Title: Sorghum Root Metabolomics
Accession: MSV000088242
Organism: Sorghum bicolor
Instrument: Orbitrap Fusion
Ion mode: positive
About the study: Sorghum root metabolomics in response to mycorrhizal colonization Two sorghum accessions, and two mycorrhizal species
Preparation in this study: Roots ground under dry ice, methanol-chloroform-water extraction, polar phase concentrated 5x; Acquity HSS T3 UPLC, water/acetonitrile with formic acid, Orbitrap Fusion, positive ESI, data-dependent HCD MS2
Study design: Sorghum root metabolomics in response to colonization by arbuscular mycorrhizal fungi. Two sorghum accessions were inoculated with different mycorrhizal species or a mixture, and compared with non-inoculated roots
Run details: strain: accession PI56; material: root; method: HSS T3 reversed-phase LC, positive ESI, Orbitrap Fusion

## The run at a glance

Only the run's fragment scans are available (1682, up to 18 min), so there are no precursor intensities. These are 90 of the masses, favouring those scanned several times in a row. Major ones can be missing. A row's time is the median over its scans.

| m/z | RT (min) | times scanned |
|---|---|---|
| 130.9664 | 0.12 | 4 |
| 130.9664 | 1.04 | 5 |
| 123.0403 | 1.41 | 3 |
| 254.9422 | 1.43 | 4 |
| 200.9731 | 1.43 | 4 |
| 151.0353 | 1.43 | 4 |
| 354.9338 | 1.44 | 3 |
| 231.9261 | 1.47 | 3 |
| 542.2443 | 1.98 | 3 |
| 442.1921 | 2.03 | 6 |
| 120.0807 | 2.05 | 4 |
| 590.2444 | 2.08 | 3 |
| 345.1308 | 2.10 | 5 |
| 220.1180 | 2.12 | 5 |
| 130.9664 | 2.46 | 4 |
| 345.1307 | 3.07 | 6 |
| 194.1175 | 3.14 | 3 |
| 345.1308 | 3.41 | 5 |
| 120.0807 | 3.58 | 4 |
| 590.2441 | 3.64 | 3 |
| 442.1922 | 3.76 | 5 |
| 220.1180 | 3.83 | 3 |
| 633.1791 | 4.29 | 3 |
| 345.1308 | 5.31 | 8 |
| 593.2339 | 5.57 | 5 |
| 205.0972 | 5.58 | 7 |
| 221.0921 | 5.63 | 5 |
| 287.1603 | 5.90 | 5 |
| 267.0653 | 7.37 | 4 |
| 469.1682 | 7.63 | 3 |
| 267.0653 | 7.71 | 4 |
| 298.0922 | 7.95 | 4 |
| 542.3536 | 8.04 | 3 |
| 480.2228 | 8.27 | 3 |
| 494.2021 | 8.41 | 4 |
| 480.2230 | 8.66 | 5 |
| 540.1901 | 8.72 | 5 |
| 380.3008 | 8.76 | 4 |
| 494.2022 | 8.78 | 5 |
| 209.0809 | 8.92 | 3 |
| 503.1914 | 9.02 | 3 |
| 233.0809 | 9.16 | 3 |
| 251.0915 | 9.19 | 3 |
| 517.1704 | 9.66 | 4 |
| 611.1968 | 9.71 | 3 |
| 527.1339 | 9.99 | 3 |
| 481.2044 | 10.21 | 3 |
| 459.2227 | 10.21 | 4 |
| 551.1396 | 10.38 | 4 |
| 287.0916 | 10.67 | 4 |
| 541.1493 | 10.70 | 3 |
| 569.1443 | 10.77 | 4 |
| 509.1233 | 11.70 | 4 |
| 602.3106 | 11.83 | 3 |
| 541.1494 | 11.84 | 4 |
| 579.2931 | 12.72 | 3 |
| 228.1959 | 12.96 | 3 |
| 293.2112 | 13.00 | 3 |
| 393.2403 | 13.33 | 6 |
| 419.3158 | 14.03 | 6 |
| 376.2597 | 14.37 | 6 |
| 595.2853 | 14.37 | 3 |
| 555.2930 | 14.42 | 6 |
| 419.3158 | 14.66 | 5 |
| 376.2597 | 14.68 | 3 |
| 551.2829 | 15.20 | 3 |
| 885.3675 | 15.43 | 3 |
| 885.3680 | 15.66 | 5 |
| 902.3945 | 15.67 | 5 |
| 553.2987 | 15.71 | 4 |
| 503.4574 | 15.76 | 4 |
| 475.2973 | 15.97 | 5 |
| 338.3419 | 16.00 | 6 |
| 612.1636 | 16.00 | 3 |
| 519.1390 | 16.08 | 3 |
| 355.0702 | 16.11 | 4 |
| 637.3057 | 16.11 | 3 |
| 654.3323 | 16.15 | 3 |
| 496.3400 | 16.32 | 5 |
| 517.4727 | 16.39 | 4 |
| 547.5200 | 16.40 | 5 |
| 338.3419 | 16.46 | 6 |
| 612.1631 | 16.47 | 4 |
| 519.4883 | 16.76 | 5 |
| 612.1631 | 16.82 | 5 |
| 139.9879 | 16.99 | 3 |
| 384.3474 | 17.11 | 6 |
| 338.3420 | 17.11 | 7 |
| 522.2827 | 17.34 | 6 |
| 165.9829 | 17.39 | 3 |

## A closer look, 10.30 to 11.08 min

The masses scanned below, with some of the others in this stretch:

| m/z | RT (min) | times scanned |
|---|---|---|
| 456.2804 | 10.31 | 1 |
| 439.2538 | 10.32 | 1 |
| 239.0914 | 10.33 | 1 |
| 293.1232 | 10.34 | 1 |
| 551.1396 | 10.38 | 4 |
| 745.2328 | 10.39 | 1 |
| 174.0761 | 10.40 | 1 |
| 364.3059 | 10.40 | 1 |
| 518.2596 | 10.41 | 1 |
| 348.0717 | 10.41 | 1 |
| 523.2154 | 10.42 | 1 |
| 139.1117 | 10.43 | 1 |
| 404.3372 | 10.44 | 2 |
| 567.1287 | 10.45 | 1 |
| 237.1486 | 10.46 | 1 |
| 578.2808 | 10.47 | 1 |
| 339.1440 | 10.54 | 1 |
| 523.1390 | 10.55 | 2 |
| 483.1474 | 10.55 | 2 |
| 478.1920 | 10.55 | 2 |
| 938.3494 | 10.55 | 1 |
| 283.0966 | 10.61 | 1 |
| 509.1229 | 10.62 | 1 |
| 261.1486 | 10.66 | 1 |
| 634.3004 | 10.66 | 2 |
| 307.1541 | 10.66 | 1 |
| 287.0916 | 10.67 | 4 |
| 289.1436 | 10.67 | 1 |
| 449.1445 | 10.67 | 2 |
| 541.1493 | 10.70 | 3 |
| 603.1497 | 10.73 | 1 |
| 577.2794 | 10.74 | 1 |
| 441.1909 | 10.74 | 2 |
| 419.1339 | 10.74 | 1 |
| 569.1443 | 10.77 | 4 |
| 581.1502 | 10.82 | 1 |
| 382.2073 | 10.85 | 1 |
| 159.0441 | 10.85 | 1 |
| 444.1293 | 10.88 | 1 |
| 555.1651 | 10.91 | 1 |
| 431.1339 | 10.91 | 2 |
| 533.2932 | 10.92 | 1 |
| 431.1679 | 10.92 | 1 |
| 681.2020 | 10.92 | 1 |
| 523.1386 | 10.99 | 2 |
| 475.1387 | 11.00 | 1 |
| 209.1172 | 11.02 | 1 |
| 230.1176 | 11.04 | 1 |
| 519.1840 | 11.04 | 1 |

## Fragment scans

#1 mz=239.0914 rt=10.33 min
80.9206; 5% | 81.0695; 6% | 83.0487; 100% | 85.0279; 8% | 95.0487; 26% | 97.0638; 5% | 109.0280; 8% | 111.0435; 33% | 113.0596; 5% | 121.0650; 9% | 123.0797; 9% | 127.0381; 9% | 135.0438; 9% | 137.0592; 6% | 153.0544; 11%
The ion is C12H15O5+.
Peak formulas, by exact mass: 153.0544 = C8H9O3+ | 137.0592 = C8H9O2+ | 135.0438 = C8H7O2+ | 127.0381 = C6H7O3+ | 123.0797 = C8H11O+ | 121.0650 = C8H9O+ | 113.0596 = C6H9O2+ | 111.0435 = C6H7O2+ | 109.0280 = C6H5O2+ | 97.0638 = C6H9O+ | 95.0487 = C6H7O+ | 85.0279 = C4H5O2+ | 83.0487 = C5H7O+ | 81.0695 = C6H9+

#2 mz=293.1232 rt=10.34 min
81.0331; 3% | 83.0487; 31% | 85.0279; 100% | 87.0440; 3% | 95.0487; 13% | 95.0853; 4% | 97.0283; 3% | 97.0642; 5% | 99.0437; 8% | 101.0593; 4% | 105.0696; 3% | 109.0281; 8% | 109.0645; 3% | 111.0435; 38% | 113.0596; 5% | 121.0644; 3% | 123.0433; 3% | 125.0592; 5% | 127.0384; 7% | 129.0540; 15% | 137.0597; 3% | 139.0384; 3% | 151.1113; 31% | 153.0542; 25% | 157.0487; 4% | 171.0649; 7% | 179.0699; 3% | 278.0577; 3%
The ion is C12H21O8+.
Peak formulas, by exact mass: 171.0649 = C8H11O4+ | 153.0542 = C8H9O3+ | 151.1113 = C10H15O+ | 129.0540 = C6H9O3+ | 127.0384 = C6H7O3+ | 125.0592 = C7H9O2+ | 113.0596 = C6H9O2+ | 111.0435 = C6H7O2+ | 109.0281 = C6H5O2+ | 101.0593 = C5H9O2+ | 99.0437 = C5H7O2+ | 97.0642 = C6H9O+ | 95.0853 = C7H11+ | 95.0487 = C6H7O+ | 85.0279 = C4H5O2+ | 83.0487 = C5H7O+
Ranked candidates for C12H22O9 [M+H-H2O]+: CC1OC(C2(O)OC(C)C(O)C(O)C2O)C(O)C(O)C1O (0.24) | alpha-Rha-(1->2)-Rha, CC1OC(OC2C(O)OC(C)C(O)C2O)C(O)C(O)C1O (0.05) | not listed (0.71)

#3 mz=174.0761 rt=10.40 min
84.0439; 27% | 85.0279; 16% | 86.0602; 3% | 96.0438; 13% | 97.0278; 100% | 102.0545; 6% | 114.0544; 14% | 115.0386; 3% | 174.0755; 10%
The ion is C7H12NO4+. Class: Organooxygen compounds.
Peak formulas, by exact mass: 174.0755 = precursor | 114.0544 = C5H8NO2+ | 102.0545 = C4H8NO2+ | 97.0278 = C5H5O2+ | 96.0438 = C5H6NO+ | 85.0279 = C4H5O2+ | 84.0439 = C4H6NO+

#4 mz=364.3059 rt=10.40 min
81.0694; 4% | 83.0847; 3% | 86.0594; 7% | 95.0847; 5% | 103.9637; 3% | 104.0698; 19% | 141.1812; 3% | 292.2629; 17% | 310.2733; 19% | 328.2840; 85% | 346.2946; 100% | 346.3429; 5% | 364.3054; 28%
Ion C19H42NO5+, likely [M+H]+ of C19H41NO5; structure open.
Peak formulas, by exact mass: 364.3054 = precursor | 346.2946 = C19H40NO4+ | 328.2840 = C19H38NO3+ | 310.2733 = C19H36NO2+ | 292.2629 = C19H34NO+ | 104.0698 = C4H10NO2+ | 95.0847 = C7H11+ | 86.0594 = C4H8NO+ | 81.0694 = C6H9+
Ranked candidates for C19H41NO5 [M+H]+: 1-amino-11,15-dimethylheptadeca-2,4,5,13,14-pentol, CCC(C)C(O)C(O)CC(C)CCCCCC(O)C(O)CC(O)CN (0.13) | not listed (0.87)

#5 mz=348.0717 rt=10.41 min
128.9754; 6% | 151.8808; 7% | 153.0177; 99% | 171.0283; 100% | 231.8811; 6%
Candidate ion formulas, none certain: C16H14NO8+, score 0.86. If C16H14NO8+: assigned product ions: 171.0283 C7H7O5+, 153.0177 C7H5O4+.

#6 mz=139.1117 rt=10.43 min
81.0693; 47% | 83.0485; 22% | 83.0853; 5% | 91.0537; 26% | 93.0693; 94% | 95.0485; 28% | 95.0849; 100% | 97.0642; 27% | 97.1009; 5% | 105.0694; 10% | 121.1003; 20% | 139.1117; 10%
The ion is C9H15O+.
Peak formulas, by exact mass: 139.1117 = precursor | 121.1003 = C9H13+ | 105.0694 = C8H9+ | 97.1009 = C7H13+ | 97.0642 = C6H9O+ | 95.0849 = C7H11+ | 95.0485 = C6H7O+ | 93.0693 = C7H9+ | 91.0537 = C7H7+ | 83.0853 = C6H11+ | 83.0485 = C5H7O+ | 81.0693 = C6H9+

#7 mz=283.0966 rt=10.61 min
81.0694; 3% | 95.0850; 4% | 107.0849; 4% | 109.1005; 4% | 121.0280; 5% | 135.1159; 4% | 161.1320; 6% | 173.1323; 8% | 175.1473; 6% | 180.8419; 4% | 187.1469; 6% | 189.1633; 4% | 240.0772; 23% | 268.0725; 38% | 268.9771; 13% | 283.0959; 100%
Ion C17H15O4+, likely [M+H]+ of C17H14O4; structure open. Class: Flavonoids.
Peak formulas, by exact mass: 283.0959 = precursor | 268.0725 = C16H12O4+• | 240.0772 = C15H12O3+• | 121.0280 = C7H5O2+ | 81.0694 = C6H9+

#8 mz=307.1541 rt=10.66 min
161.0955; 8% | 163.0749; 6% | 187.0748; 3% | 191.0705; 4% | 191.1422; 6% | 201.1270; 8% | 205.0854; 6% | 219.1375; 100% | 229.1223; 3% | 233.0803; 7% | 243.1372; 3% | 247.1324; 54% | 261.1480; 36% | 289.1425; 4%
Ion C17H23O5+, likely [M+H]+ of C17H22O5; structure open.
Peak formulas, by exact mass: 289.1425 = C17H21O4+ | 261.1480 = C16H21O3+ | 247.1324 = C15H19O3+ | 233.0803 = C13H13O4+ | 219.1375 = C14H19O2+ | 205.0854 = C12H13O3+ | 201.1270 = C14H17O+ | 191.1422 = C13H19O+ | 163.0749 = C10H11O2+ | 161.0955 = C11H13O+

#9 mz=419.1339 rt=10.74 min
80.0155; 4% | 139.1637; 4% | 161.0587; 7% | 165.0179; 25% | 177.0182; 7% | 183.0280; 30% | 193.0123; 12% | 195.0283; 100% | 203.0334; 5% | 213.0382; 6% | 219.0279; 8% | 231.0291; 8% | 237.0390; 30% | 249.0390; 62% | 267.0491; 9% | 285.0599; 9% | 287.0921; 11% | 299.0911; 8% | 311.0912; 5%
Ion C21H23O9+, likely [M+H]+ of C21H22O9; structure open.
Peak formulas, by exact mass: 299.0911 = C17H15O5+ | 285.0599 = C12H13O8+ | 267.0491 = C12H11O7+ | 249.0390 = C12H9O6+ | 237.0390 = C11H9O6+ | 219.0279 = C11H7O5+ | 213.0382 = C9H9O6+ | 203.0334 = C11H7O4+ | 195.0283 = C9H7O5+ | 193.0123 = C9H5O5+ | 183.0280 = C8H7O5+ | 177.0182 = C9H5O4+ | 165.0179 = C8H5O4+ | 161.0587 = C10H9O2+

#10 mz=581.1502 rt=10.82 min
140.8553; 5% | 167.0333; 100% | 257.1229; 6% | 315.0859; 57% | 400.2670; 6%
The ion is C26H29O15+.
Peak formulas, by exact mass: 315.0859 = C17H15O6+ | 167.0333 = C8H7O4+

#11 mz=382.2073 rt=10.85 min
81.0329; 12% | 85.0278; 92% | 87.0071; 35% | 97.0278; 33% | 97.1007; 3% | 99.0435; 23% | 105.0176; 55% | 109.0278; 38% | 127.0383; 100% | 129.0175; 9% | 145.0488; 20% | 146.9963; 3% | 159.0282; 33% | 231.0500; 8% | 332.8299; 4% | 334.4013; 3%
Ion C16H32NO9+, likely [M+NH4]+ of C16H28O9; structure open.
Peak formulas, by exact mass: 159.0282 = C6H7O5+ | 145.0488 = C6H9O4+ | 129.0175 = C5H5O4+ | 127.0383 = C6H7O3+ | 109.0278 = C6H5O2+ | 105.0176 = C3H5O4+ | 99.0435 = C5H7O2+ | 97.0278 = C5H5O2+ | 87.0071 = C3H3O3+ | 85.0278 = C4H5O2+ | 81.0329 = C5H5O+

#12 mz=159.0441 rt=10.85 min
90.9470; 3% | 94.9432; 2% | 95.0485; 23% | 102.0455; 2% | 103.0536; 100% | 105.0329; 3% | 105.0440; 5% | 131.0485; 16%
The ion is C10H7O2+.
Peak formulas, by exact mass: 131.0485 = C9H7O+ | 103.0536 = C8H7+

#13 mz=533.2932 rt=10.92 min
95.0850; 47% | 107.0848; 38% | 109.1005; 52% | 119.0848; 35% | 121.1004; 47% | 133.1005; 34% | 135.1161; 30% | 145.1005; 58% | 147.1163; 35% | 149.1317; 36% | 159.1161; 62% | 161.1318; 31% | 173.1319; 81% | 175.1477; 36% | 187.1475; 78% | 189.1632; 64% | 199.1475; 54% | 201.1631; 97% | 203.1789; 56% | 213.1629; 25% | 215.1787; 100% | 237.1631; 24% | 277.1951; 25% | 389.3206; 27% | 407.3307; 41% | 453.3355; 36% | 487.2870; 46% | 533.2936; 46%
Level 4: C30H45O6S+.
Peak formulas, by exact mass: 533.2936 = precursor | 487.2870 = C29H43O4S+ | 453.3355 = C30H45O3+ | 237.1631 = C18H21+ | 215.1787 = C16H23+ | 213.1629 = C16H21+ | 203.1789 = C15H23+ | 201.1631 = C15H21+ | 199.1475 = C15H19+ | 189.1632 = C14H21+ | 187.1475 = C14H19+ | 175.1477 = C13H19+ | 173.1319 = C13H17+ | 161.1318 = C12H17+ | 159.1161 = C12H15+ | 149.1317 = C11H17+ | 147.1163 = C11H15+ | 145.1005 = C11H13+ | 135.1161 = C10H15+ | 133.1005 = C10H13+ | 121.1004 = C9H13+ | 119.0848 = C9H11+ | 109.1005 = C8H13+ | 107.0848 = C8H11+ | 95.0850 = C7H11+

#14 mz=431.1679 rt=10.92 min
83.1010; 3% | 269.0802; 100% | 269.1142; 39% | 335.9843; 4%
Ion formula probably C21H28NaO8+.

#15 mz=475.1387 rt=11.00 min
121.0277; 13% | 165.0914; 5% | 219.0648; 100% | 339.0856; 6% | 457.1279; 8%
Formula only (level 4): ion C18H17F2N10O4+; adduct uncertain.
Peak formulas, by exact mass: 457.1279 = C18H15F2N10O3+ | 121.0277 = C7H5O2+

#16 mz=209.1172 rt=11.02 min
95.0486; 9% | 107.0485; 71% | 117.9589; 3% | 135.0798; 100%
Ion C12H17O3+, likely [M+H]+ of C12H16O3; structure open. Class: Benzene and substituted derivatives.
Peak formulas, by exact mass: 135.0798 = C9H11O+ | 107.0485 = C7H7O+ | 95.0486 = C6H7O+

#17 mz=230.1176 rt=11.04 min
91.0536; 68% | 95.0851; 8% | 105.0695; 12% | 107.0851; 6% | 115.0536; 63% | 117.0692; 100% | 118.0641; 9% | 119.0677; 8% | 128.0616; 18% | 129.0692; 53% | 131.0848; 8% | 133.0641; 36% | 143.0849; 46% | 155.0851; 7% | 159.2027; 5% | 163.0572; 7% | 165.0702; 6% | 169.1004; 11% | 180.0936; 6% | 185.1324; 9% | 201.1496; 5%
The ion is C14H16NO2+.
Peak formulas, by exact mass: 169.1004 = C13H13+ | 155.0851 = C12H11+ | 143.0849 = C11H11+ | 133.0641 = C9H9O+ | 131.0848 = C10H11+ | 129.0692 = C10H9+ | 128.0616 = C10H8+• | 118.0641 = C8H8N+ | 117.0692 = C9H9+ | 115.0536 = C9H7+ | 107.0851 = C8H11+ | 105.0695 = C8H9+ | 95.0851 = C7H11+ | 91.0536 = C7H7+

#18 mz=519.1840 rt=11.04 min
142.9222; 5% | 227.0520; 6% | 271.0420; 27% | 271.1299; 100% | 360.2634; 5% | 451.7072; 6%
Ion C24H32NaO11+, likely [M+Na]+ of C24H32O11; structure open.
Peak formulas, by exact mass: 271.1299 = C15H20NaO3+ | 271.0420 = C9H12NaO8+ | 227.0520 = C8H12NaO6+

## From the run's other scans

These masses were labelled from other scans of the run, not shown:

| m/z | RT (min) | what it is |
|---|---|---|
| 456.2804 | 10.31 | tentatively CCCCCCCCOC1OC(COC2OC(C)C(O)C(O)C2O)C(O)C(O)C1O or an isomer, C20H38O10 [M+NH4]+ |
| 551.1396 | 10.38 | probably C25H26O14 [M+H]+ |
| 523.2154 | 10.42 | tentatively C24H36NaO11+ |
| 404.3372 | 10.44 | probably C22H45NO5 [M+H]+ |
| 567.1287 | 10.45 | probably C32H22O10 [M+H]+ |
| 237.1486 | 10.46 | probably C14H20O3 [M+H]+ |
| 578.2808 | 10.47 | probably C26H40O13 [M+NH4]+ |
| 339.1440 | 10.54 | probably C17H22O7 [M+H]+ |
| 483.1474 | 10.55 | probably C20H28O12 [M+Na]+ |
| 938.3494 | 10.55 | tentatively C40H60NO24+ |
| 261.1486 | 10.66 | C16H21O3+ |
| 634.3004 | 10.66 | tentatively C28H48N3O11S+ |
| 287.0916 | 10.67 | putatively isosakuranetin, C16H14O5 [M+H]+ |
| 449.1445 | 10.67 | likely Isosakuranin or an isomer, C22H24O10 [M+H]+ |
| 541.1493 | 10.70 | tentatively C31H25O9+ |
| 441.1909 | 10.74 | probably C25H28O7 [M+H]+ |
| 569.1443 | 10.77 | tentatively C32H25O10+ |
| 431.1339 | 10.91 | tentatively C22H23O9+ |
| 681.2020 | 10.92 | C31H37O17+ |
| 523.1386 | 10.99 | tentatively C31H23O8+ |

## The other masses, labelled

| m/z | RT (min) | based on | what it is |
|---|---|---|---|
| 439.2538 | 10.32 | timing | probably [M+H]+ of the molecule that gives 456.2804 (C20H38O10) |
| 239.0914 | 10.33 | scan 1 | C12H15O5+ |
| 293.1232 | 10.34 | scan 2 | C12H21O8+ |
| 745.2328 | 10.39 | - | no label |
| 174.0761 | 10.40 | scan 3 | C7H12NO4+ |
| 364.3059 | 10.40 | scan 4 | probably C19H41NO5 [M+H]+ |
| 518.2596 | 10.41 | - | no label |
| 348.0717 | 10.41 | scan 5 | no label |
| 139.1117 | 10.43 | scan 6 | C9H15O+ |
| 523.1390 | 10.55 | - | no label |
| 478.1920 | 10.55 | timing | probably [M+NH4]+ of the molecule that gives 483.1474 (C20H28O12) |
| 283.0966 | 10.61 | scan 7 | probably C17H14O4 [M+H]+ |
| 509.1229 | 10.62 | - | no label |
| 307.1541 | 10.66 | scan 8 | probably C17H22O5 [M+H]+ |
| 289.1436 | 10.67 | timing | probably [M+H-H2O]+ of the molecule that gives 307.1541 (C17H22O5) |
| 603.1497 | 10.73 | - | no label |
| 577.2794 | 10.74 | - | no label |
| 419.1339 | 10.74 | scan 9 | probably C21H22O9 [M+H]+ |
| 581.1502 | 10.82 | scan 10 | C26H29O15+ |
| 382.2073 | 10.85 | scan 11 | probably C16H28O9 [M+NH4]+ |
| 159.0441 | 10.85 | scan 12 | C10H7O2+ |
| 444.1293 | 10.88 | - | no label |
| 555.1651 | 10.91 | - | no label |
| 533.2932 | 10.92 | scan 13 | C30H45O6S+ |
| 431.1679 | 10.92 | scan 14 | tentatively C21H28NaO8+ |
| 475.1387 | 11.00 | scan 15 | C18H17F2N10O4+ |
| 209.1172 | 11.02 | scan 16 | probably C12H16O3 [M+H]+ |
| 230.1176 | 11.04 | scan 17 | C14H16NO2+ |
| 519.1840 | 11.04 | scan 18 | probably C24H32O11 [M+Na]+ |

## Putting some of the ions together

- At 10.31 min, 2 masses probably come from one molecule, tentatively CCCCCCCCOC1OC(COC2OC(C)C(O)C(O)C2O)C(O)C(O)C1O or an isomer (C20H38O10): 456.2804 [M+NH4]+ and 439.2538 [M+H]+.
- At 10.55 min, 2 masses probably come from one molecule, C20H28O12: 483.1474 [M+Na]+ and 478.1920 [M+NH4]+.
- At 10.66 min, 2 masses probably come from one molecule, C17H22O5: 307.1541 [M+H]+ and 289.1436 [M+H-H2O]+.